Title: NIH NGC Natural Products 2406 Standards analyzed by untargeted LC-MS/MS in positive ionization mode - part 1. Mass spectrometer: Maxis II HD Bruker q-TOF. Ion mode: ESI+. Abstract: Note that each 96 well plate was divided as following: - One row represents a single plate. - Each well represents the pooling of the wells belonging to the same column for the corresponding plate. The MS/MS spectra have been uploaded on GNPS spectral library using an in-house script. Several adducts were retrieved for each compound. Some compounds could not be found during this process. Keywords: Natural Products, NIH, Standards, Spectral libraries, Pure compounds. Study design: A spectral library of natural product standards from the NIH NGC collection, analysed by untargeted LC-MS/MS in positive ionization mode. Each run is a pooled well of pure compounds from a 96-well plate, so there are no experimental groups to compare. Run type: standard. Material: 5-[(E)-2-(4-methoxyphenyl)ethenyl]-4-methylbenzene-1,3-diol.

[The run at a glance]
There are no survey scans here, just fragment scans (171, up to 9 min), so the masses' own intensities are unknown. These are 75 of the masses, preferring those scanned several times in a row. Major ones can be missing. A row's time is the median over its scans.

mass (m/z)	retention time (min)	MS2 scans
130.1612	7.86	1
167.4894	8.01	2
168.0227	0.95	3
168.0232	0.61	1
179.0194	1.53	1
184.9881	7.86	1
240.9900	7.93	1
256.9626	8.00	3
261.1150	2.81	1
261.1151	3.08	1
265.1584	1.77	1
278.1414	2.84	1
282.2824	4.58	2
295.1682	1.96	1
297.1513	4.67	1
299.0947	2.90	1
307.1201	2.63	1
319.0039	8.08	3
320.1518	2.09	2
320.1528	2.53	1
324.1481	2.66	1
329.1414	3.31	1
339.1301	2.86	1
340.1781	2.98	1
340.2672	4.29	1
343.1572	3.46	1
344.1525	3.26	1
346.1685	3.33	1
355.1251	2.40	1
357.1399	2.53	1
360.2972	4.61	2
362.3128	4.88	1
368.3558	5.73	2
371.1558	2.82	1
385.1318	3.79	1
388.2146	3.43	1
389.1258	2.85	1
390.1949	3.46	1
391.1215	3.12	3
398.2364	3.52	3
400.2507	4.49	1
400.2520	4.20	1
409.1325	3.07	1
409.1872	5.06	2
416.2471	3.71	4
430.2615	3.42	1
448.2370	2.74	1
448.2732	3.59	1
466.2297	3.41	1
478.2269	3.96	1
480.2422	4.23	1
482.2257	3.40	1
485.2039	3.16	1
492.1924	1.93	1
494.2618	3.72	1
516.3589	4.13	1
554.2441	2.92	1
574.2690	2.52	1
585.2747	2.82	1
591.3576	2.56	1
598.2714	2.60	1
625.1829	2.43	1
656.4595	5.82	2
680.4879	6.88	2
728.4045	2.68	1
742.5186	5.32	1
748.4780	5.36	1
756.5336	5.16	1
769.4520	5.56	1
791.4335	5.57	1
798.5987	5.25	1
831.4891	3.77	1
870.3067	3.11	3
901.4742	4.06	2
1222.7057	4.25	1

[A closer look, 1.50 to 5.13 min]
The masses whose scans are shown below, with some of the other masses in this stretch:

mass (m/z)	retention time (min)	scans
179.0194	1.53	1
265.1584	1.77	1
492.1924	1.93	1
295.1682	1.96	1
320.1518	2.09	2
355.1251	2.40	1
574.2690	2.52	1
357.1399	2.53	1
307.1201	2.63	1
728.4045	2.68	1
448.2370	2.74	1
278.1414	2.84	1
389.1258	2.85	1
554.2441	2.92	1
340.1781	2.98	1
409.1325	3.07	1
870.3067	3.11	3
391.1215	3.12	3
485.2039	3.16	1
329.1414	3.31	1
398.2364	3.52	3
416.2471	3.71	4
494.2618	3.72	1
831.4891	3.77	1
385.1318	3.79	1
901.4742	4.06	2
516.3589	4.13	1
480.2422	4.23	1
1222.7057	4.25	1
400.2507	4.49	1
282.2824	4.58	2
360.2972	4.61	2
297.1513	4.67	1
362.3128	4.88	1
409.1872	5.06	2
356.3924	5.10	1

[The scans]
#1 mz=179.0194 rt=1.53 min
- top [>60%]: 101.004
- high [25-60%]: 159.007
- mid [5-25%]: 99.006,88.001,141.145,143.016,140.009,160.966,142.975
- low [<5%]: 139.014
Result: Tentative composition C4H12NaO2S2+.
Fragment ions:
  101.004 = C2H6NaOS+ (loss of C2H6OS)

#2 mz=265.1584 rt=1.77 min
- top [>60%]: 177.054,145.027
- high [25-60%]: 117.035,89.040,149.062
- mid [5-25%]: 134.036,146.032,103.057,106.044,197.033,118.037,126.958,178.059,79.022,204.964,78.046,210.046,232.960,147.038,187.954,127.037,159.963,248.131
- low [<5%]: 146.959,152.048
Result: Best structure, with high confidence: Feruloylputrescine, COc1cc(C=CC(=O)NCCCCN)ccc1O (C14H20N2O3, [M+H]+).
Fragment ions:
  248.131 = C14H18NO3+ (loss of NH3)
  177.054 = C10H9O3+ feruloyl acylium
  145.027 = C9H5O2+
  117.035 = C8H5O+ (loss of C6H16N2O2)
  89.040 = C7H5+ (loss of C7H16N2O3)
Possible structures for C14H20N2O3 [M+H]+ (probability):
  0.93 Feruloylputrescine, COc1cc(C=CC(=O)NCCCCN)ccc1O
  0.07 not listed

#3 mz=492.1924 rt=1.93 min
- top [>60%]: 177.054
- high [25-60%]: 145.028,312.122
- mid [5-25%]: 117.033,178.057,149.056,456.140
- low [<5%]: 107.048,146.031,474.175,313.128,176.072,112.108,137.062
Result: Likely formula C24H29NO10 ([M+H]+, ion C24H30NO10+).
Fragment ions:
  312.122 = C18H18NO4+ (loss of C6H12O6)
  177.054 = C10H9O3+
  145.028 = C9H5O2+
  117.033 = C8H5O+

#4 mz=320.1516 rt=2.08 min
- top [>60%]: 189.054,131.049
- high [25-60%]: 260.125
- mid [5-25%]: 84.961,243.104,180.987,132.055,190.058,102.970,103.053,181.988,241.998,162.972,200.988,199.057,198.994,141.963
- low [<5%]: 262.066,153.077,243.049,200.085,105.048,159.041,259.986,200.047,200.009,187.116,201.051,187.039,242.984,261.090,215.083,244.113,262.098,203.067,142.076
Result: Ion formula C17H22NO5+; adduct and structure open.
Fragment ions:
  260.125 = C15H18NO3+ (loss of C2H4O2)
  243.104 = C15H15O3+ (loss of C2H7NO2)
  189.054 = C11H9O3+ (loss of C6H13NO2)
  153.077 = C5H13O5+ (loss of C12H9N)
  131.049 = C9H7O+ (loss of C8H15NO4)
  103.053 = C8H7+

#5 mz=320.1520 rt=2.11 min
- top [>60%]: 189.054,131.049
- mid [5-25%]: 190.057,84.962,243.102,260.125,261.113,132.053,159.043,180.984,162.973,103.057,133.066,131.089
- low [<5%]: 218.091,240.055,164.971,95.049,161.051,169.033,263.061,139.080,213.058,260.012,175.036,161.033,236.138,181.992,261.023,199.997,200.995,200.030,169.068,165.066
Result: Ion formula C17H22NO5+; adduct and structure open. Class: Coumarins and derivatives.
Fragment ions:
  261.113 = C15H17O4+ (loss of C2H5NO)
  260.125 = C15H18NO3+ (loss of C2H4O2)
  243.102 = C15H15O3+ (loss of C2H7NO2)
  189.054 = C11H9O3+ (loss of C6H13NO2)
  159.043 = C10H7O2+ (loss of C7H15NO3)
  133.066 = C9H9O+ (loss of C8H13NO4)
  131.049 = C9H7O+ (loss of C8H15NO4)
  95.049 = C6H7O+

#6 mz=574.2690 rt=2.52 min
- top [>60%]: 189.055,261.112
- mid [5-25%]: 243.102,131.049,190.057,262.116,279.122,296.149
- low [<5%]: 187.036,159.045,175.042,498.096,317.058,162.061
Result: Tentative composition C30H40NO10+.
Fragment ions:
  296.149 = C15H22NO5+
  279.122 = C15H19O5+
  261.112 = C15H17O4+
  243.102 = C15H15O3+
  189.055 = C11H9O3+
  131.049 = C9H7O+
Possible structures for C30H36O10 [M+NH4]+ (probability):
  0.15 COc1ccc(C=CC(=O)OC(Cc2c(OC)ccc3ccc(=O)oc23)C(C)(C)O)c(O)c1CC(O)C(C)(C)O
  0.85 not listed

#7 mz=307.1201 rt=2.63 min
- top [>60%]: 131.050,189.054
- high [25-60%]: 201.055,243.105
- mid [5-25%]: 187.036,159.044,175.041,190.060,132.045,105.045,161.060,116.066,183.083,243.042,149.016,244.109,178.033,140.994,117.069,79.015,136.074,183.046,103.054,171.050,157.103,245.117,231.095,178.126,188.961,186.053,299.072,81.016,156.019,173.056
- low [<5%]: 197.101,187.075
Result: Likely formula C16H18O6 ([M+H]+, ion C16H19O6+).
Fragment ions:
  245.117 = C15H17O3+ (loss of CH2O3)
  201.055 = C12H9O3+ (loss of C4H10O3)
  189.054 = C11H9O3+ (loss of C5H10O3)
  187.075 = C12H11O2+ (loss of C4H8O4)
  175.041 = C10H7O3+ (loss of C6H12O3)
  161.060 = C10H9O2+ (loss of C6H10O4)
  159.044 = C10H7O2+ (loss of C6H12O4)
  157.103 = C12H13+ (loss of C4H6O6)
  131.050 = C9H7O+ (loss of C7H12O5)
  117.069 = C9H9+ (loss of C7H10O6)
  103.054 = C8H7+
Possible structures for C16H18O6 [M+H]+ (probability):
  0.40 COc1ccc2ccc(=O)oc2c1CC(OC=O)C(C)(C)O
  0.60 not listed

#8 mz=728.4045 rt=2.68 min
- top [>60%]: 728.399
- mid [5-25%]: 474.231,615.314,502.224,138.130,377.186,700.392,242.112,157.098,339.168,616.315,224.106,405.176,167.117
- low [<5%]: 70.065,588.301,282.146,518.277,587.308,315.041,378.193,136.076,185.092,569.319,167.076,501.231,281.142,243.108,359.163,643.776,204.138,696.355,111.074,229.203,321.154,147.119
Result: Tentative composition C36H54N7O9+.
Fragment ions:
  728.399 = C36H54N7O9+ precursor
  229.203 = C11H25N4O+
  224.106 = C15H14NO+
  204.138 = C13H18NO+
  185.092 = C8H13N2O3+
  167.117 = C9H15N2O+
  157.098 = C7H13N2O2+
  138.130 = C9H16N+
  136.076 = C8H10NO+
  70.065 = C4H8N+
Possible structures for C36H53N7O9 [M+H]+ (probability):
  0.34 CC(C)CC1NC(=O)C(Cc2ccc(O)cc2)NC(=O)CNC(=O)C(CO)NC(=O)C2CCCN2C(=O)C2CCCN2C(=O)C(CC(C)C)NC1=O
  0.66 not listed

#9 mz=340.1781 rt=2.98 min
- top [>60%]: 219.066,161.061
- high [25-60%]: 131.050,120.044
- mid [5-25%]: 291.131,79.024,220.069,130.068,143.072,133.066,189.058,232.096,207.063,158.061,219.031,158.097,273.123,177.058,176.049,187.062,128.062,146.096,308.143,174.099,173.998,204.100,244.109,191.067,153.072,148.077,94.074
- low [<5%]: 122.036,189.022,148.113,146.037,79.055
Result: Tentative composition C17H26NO6+.
Fragment ions:
  207.063 = C11H11O4+ (loss of C6H15NO2)
  187.062 = C8H11O5+ (loss of C9H15NO)
  161.061 = C10H9O2+ (loss of C7H17NO4)
  158.097 = C11H12N+ (loss of C6H14O6)
  158.061 = C10H8NO+
  143.072 = C7H11O3+ (loss of C10H15NO3)
  133.066 = C9H9O+
  131.050 = C9H7O+
  79.055 = C6H7+

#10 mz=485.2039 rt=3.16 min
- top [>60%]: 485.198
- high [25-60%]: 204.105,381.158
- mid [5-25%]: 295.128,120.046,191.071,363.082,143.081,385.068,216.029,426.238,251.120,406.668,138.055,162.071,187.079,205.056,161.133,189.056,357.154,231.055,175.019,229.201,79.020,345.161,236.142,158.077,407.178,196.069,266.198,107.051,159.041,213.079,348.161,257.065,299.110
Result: Tentative composition C21H34NaO11+. This scan alone may not settle the call.

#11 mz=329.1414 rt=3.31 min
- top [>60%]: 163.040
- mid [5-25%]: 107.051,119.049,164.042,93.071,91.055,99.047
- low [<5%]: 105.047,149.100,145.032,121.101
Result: Likely formula C19H20O5 ([M+H]+, ion C19H21O5+).
Fragment ions:
  163.040 = C9H7O3+ (loss of C10H14O2)
  119.049 = C8H7O+
  107.051 = C7H7O+
  93.071 = C7H9+
  91.055 = C7H7+
Possible structures for C19H20O5 [M+H]+ (probability):
  0.44 CC(=CCOc1ccc2ccc(=O)oc2c1)CC1CC(C)C(=O)O1
  0.05 CC(=CCOc1ccc2ccc(=O)oc2c1)C1CC(=O)C(C)(C)O1
  0.51 not listed

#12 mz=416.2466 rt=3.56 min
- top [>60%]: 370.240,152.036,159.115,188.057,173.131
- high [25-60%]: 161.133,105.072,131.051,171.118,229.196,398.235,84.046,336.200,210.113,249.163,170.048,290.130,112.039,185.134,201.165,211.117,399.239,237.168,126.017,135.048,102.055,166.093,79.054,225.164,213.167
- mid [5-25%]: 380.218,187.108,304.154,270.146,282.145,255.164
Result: Tentative composition C24H34NO5+.
Fragment ions:
  398.235 = C24H32NO4+ (loss of H2O)
  380.218 = C24H30NO3+ (loss of 2 H2O)
  370.240 = C23H32NO3+ (loss of CH2O2)
  304.154 = C17H22NO4+ (loss of C7H12O)
  249.163 = C19H21+ (loss of C5H13NO5)
  237.168 = C11H25O5+ (loss of C13H9N)
  229.196 = C17H25+ (loss of C7H9NO5)
  225.164 = C17H21+ (loss of C7H13NO5)
  210.113 = C11H16NO3+
  201.165 = C15H21+
  188.057 = C7H10NO5+
  185.134 = C14H17+
  173.131 = C13H17+
  171.118 = C13H15+
  161.133 = C12H17+
  152.036 = C7H6NO3+
  126.017 = C5H4NO3+
  112.039 = C5H6NO2+
  105.072 = C8H9+
  102.055 = C4H8NO2+
  79.054 = C6H7+

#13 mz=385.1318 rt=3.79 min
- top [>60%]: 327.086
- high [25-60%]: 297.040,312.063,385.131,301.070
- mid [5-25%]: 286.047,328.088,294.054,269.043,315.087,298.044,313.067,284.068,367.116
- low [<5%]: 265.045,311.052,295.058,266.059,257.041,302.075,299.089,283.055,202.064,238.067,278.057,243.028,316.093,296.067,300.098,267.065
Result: [M+H]+ of C21H20O7; a weak lead is COc1c2c(c(O)c3c(=O)c4c(OC)cccc4oc13)C1CCCC(C)(O2)O1 or something close to it.
Fragment ions:
  385.131 = C21H21O7+ precursor
  367.116 = C21H19O6+ (loss of H2O)
  327.086 = C18H15O6+ (loss of C3H6O)
  315.087 = C17H15O6+ (loss of C4H6O)
  311.052 = C17H11O6+ (loss of C4H10O)
  301.070 = C16H13O6+ (loss of C5H8O)
  297.040 = C16H9O6+ (loss of C5H12O)
  269.043 = C15H9O5+ (loss of C6H12O2)
Possible structures for C21H20O7 [M+H]+ (probability):
  0.20 COc1c2c(c(O)c3c(=O)c4c(OC)cccc4oc13)C1CCCC(C)(O2)O1
  0.80 not listed

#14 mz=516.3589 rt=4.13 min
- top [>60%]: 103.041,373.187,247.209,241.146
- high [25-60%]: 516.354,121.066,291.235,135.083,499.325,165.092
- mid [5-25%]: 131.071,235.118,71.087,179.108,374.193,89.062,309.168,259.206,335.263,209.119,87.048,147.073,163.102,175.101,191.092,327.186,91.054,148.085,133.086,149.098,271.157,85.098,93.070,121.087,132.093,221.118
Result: Ion formula C27H50NO8+; adduct and structure open.
Fragment ions:
  516.354 = C27H50NO8+ precursor
  499.325 = C27H47O8+ (loss of NH3)
  373.187 = C18H29O8+ (loss of C9H21N)
  259.206 = C18H27O+
  235.118 = C10H19O6+
  221.118 = C13H17O3+
  209.119 = C12H17O3+
  191.092 = C8H15O5+
  179.108 = C11H15O2+
  165.092 = C10H13O2+
  131.071 = C6H11O3+
  121.087 = C5H13O3+
  121.066 = C8H9O+
  93.070 = C7H9+
  91.054 = C7H7+
  71.087 = C5H11+

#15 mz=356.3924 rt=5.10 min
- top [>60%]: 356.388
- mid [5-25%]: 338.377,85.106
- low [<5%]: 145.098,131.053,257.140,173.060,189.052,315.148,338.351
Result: Tentative composition C23H50NO+. This scan alone may not settle the call.

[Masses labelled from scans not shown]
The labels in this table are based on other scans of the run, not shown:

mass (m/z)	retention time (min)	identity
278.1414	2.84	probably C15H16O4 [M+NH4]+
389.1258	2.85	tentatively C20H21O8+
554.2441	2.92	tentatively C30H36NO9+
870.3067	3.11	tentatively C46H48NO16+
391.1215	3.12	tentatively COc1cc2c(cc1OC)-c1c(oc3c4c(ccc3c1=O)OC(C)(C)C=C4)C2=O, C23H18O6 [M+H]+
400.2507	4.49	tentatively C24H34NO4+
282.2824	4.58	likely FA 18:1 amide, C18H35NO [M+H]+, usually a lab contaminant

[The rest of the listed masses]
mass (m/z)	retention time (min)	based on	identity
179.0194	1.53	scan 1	tentatively C4H12NaO2S2+
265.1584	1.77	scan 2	Feruloylputrescine, C14H20N2O3 [M+H]+
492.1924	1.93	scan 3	probably C24H29NO10 [M+H]+
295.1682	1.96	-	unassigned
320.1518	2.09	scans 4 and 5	C17H22NO5+
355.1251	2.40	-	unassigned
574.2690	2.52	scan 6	tentatively C30H40NO10+
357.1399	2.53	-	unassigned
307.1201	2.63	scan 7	probably C16H18O6 [M+H]+
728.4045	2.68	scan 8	tentatively C36H54N7O9+
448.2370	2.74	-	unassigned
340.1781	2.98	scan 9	tentatively C17H26NO6+
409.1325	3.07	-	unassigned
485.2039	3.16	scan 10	tentatively C21H34NaO11+
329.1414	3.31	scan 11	probably C19H20O5 [M+H]+
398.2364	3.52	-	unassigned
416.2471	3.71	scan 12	tentatively C24H34NO5+
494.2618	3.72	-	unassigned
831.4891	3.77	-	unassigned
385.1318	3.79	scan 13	tentatively COc1c2c(c(O)c3c(=O)c4c(OC)cccc4oc13)C1CCCC(C)(O2)O1 or an isomer, C21H20O7 [M+H]+
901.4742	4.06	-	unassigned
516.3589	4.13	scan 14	C27H50NO8+
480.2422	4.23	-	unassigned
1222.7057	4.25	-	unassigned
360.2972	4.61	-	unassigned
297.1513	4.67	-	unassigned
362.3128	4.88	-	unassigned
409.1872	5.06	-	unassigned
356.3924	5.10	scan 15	tentatively C23H50NO+